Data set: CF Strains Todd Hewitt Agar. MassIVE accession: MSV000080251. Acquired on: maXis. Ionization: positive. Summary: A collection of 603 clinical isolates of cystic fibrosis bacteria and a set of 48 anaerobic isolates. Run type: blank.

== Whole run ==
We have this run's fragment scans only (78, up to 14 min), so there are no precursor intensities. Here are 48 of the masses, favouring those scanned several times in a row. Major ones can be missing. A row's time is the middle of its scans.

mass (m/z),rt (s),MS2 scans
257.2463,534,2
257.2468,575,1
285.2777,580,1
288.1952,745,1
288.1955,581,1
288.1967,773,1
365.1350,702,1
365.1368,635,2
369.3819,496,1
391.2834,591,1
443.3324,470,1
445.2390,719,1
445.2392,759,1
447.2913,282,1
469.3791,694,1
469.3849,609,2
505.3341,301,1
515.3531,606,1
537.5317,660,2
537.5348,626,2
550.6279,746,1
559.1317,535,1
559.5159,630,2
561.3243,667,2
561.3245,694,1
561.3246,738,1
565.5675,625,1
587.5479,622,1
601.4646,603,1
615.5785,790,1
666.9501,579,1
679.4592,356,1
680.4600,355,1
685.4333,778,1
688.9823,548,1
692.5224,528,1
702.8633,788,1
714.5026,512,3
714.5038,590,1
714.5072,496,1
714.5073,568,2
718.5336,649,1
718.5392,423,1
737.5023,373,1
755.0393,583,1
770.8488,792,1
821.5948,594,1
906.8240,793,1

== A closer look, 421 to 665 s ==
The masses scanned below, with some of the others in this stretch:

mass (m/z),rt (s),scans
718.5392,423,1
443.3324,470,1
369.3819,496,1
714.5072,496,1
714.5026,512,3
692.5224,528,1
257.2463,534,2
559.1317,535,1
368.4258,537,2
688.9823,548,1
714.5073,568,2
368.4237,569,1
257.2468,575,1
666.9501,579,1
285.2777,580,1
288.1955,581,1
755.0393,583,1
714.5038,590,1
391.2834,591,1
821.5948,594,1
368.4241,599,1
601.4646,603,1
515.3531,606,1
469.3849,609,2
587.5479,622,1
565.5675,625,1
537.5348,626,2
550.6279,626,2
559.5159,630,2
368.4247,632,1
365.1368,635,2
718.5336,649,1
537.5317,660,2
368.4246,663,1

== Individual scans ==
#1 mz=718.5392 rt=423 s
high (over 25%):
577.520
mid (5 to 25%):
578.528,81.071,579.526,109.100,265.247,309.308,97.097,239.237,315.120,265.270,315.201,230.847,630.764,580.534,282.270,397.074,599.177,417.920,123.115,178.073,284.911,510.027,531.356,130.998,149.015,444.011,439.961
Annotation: Level 3: PE 34:1 | C39H76NO8P | [M+H]+.
Assigned peaks:
  109.100 = C8H13+
  123.115 = C9H15+
  130.998 = C4H3O5+
  239.237 = C16H31O+
  577.520 = C37H69O4+
  578.528 = C33H73NO4P+

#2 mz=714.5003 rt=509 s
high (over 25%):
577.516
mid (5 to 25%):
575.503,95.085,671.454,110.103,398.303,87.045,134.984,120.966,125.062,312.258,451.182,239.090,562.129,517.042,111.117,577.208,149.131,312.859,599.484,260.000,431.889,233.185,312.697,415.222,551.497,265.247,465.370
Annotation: Likely the lipid PE 32:0 (C37H74NO8P, [M+Na]+). Another ion of the same compound would help confirm this.
Assigned peaks:
  87.045 = C4H7O2+
  95.085 = C7H11+
  111.117 = C8H15+
  134.984 = C3H4O4P+
  233.185 = C14H26NaO+
  265.247 = C16H34NaO+
  398.303 = C19H45NO5P+
  415.222 = C19H37NaO6P+
  465.370 = C25H54O5P+
  577.516 = C35H70NaO4+
  671.454 = C35H69NaO8P+

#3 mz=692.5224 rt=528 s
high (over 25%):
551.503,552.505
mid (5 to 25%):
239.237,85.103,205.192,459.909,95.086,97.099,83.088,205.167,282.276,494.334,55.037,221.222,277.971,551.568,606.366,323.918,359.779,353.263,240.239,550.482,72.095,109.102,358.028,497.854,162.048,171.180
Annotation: Lipid: PE 32:0 (C37H74NO8P, [M+H]+). Only the total of carbons and double bonds is known.
Assigned peaks:
  95.086 = C7H11+
  109.102 = C8H13+
  239.237 = C16H31O+
  282.276 = C18H36NO+
  550.482 = C34H64NO4+
  551.503 = C35H67O4+

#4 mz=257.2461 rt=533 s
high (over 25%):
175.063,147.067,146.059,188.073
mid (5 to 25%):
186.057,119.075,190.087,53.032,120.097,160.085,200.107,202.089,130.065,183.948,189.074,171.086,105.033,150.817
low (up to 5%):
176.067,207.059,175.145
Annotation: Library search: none. Formula: undetermined.

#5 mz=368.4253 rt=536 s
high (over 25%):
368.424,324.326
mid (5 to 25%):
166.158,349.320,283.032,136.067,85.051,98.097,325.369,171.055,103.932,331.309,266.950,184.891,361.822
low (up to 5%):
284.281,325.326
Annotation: Ion formula probably C25H54N+. A better scan would help confirm this.

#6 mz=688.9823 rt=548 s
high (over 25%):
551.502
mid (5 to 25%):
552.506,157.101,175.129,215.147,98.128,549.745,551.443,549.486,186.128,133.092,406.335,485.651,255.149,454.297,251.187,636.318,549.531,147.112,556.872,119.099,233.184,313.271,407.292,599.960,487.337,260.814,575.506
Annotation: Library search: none. Formula: undetermined. Fragments with one fitting formula: 157.101 C12H13+, 147.112 C6H15N2O2+.

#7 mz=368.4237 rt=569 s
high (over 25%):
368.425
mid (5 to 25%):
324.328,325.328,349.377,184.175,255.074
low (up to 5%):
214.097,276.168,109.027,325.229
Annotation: Ion formula probably C25H54N+. A better scan would help confirm this.

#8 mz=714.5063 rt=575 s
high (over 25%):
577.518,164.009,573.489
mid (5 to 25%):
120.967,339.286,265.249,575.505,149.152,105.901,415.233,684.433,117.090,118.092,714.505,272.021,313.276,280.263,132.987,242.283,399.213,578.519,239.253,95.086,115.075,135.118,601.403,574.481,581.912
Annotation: Lipid: PE 34:3 (C39H72NO8P, [M+H]+). Only the total of carbons and double bonds is known.
Assigned peaks:
  95.086 = C7H11+
  115.075 = C6H11O2+
  117.090 = C6H13O2+
  120.967 = C2H2O4P+
  164.009 = C4H7NO4P+
  242.283 = C16H36N+
  280.263 = C18H34NO+
  339.286 = C21H39O3+
  399.213 = C17H36O8P+
  573.489 = C37H65O4+
  574.481 = C36H64NO4+
  575.505 = C37H67O4+
  577.518 = C37H69O4+
  601.403 = C36H58O5P+
  714.505 = C39H73NO8P+ precursor

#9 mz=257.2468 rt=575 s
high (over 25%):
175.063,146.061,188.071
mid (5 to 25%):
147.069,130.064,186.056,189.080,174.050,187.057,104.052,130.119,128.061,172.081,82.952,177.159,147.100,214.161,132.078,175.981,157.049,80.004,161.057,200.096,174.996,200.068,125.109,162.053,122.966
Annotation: Ion formula probably C16H33O2+. A better scan would help confirm this. Some main peaks are unassigned, so the spectrum may be mixed.

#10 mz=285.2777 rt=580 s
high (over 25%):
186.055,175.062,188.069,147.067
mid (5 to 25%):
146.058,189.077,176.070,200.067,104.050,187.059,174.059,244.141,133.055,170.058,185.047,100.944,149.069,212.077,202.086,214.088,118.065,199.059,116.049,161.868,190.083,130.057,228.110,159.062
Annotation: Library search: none. Formula: undetermined.

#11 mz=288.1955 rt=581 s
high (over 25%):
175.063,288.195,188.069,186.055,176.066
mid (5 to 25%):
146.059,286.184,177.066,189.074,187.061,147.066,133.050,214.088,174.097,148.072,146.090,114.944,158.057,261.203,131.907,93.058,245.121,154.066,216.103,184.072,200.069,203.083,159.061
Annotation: The ion is C18H26NO2+. Likely class: Quinolines and derivatives.
Assigned peaks:
  146.059 = C9H8NO+
  188.069 = C11H10NO2+
  288.195 = C18H26NO2+ precursor

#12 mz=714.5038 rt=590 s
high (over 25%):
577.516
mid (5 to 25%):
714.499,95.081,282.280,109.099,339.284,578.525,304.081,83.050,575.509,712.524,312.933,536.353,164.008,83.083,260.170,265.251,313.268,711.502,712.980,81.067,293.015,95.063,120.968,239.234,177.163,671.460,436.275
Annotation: Ion formula probably C39H73NO8P+. A better scan would help confirm this.

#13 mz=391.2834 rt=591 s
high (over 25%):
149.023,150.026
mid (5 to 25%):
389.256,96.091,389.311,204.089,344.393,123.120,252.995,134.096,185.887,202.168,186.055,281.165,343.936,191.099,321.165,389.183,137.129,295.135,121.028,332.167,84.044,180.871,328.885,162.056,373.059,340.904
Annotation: C24H39O4+; most likely C24H38O4 as [M+H]+. No structure assigned. Some main peaks are unassigned, so the spectrum may be mixed.

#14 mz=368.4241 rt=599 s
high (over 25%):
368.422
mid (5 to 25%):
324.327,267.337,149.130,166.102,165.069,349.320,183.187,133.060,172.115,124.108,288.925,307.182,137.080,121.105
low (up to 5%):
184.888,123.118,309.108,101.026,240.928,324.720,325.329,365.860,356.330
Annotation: Ion formula probably C25H54N+. A better scan would help confirm this.

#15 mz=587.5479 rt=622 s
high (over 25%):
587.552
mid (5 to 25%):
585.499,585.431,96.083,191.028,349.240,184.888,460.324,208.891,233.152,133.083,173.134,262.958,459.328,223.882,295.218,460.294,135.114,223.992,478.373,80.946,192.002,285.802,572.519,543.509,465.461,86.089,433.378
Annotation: Ion formula probably C36H72N2NaO2+. Another ion of the same compound would help confirm this.

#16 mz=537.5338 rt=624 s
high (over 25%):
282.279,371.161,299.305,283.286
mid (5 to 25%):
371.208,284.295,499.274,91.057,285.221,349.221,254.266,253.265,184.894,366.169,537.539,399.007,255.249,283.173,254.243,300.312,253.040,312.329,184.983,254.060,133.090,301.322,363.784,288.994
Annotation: Ion formula probably C34H69N2O2+.

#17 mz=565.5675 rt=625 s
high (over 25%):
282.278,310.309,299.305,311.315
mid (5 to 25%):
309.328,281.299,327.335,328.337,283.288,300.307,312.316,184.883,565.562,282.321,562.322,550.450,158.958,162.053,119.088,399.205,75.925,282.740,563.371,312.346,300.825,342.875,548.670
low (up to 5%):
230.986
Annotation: Ion formula probably C36H73N2O2+.
Assigned peaks:
  282.278 = C18H36NO+
  299.305 = C18H39N2O+
  310.309 = C20H40NO+
  327.335 = C20H43N2O+
  565.562 = C36H73N2O2+ precursor
Structure candidates for C36H72N2O2 [M+H]+, most likely first:
  N-[2-(hexadecanoylamino)ethyl]octadecanamide, CCCCCCCCCCCCCCCCCC(=O)NCCNC(=O)CCCCCCCCCCCCCCC, p=0.21
  N-[4-(hexadecanoylamino)butyl]hexadecanamide, CCCCCCCCCCCCCCCC(=O)NCCCCNC(=O)CCCCCCCCCCCCCCC, p=0.11
  not listed, p=0.68

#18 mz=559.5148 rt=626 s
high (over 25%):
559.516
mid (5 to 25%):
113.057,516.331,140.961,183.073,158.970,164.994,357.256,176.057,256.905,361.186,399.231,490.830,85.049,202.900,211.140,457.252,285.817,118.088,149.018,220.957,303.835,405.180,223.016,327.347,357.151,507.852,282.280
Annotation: Ion formula probably C34H68N2NaO2+. Another ion of the same compound would help confirm this.

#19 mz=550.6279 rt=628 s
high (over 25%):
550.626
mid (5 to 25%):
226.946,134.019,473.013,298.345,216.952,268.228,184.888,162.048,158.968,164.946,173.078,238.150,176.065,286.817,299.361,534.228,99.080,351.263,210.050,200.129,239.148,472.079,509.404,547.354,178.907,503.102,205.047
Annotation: Ion formula probably C38H80N+.

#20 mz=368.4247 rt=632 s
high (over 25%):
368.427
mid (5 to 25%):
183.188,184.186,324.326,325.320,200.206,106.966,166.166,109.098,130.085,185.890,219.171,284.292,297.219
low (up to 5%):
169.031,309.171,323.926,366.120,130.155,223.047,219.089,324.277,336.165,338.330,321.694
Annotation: Ion formula probably C25H54N+. A better scan would help confirm this.

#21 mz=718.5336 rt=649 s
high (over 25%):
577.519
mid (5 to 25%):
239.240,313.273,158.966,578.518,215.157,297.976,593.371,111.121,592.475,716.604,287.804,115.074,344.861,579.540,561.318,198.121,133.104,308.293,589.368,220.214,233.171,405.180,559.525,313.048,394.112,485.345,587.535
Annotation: Level 3: PE 34:1 | C39H76NO8P | [M+H]+.
Assigned peaks:
  115.074 = C6H11O2+
  308.293 = C20H38NO+
  313.273 = C19H37O3+
  559.525 = C34H71O5+
  577.519 = C37H69O4+

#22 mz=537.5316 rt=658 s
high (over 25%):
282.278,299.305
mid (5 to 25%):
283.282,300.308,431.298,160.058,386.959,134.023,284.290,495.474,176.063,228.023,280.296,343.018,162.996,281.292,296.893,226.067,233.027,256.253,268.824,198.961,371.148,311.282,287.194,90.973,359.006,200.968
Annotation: Ion formula probably C34H69N2O2+. A better scan would help confirm this.
Assigned peaks:
  281.292 = C18H37N2+
  282.278 = C18H36NO+
  299.305 = C18H39N2O+
Structure candidates for C34H68N2O2 [M+H]+, most likely first:
  N-[2-(hexadecanoylamino)ethyl]hexadecanamide, CCCCCCCCCCCCCCCC(=O)NCCNC(=O)CCCCCCCCCCCCCCC, p=0.27
  2-hexyl-N-[2-(2-hexyldecanoylamino)ethyl]decanamide, CCCCCCCCC(CCCCCC)C(=O)NCCNC(=O)C(CCCCCC)CCCCCCCC, p=0.03
  not listed, p=0.70

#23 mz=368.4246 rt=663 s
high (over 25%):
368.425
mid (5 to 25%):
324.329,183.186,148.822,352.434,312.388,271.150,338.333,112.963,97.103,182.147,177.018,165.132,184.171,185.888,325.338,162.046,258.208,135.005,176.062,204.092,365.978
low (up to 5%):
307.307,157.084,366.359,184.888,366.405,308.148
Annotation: Ion formula probably C25H54N+.

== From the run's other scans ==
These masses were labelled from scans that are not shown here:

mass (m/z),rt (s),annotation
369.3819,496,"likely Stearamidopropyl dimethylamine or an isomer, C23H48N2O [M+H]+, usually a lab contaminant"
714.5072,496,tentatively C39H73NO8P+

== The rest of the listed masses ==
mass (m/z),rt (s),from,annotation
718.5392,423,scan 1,"PE 34:1, C39H76NO8P [M+H]+"
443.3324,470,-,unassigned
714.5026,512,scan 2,"likely PE 32:0, C37H74NO8P [M+Na]+"
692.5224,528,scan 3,"PE 32:0, C37H74NO8P [M+H]+"
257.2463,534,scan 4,unassigned
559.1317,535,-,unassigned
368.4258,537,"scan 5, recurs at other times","tentatively C25H54N+ (perhaps background, or a peak's tail)"
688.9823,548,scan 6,unassigned
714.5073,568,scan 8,"PE 34:3, C39H72NO8P [M+H]+"
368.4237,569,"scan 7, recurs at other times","tentatively C25H54N+ (perhaps background, or a peak's tail)"
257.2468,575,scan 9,tentatively C16H33O2+ (the spectrum may be mixed)
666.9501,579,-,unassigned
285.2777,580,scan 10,unassigned
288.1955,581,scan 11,C18H26NO2+
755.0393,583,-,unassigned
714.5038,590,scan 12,tentatively C39H73NO8P+
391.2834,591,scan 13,probably C24H38O4 [M+H]+ (the spectrum may be mixed)
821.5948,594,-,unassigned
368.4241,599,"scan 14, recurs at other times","tentatively C25H54N+ (perhaps background, or a peak's tail)"
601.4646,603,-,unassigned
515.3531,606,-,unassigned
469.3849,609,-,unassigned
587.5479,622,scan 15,tentatively C36H72N2NaO2+
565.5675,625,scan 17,tentatively C36H73N2O2+
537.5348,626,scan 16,tentatively C34H69N2O2+
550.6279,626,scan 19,tentatively C38H80N+
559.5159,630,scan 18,tentatively C34H68N2NaO2+
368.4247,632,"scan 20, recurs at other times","tentatively C25H54N+ (perhaps background, or a peak's tail)"
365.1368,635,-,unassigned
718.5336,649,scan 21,"PE 34:1, C39H76NO8P [M+H]+"
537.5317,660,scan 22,tentatively C34H69N2O2+
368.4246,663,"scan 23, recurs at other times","tentatively C25H54N+ (perhaps background, or a peak's tail)"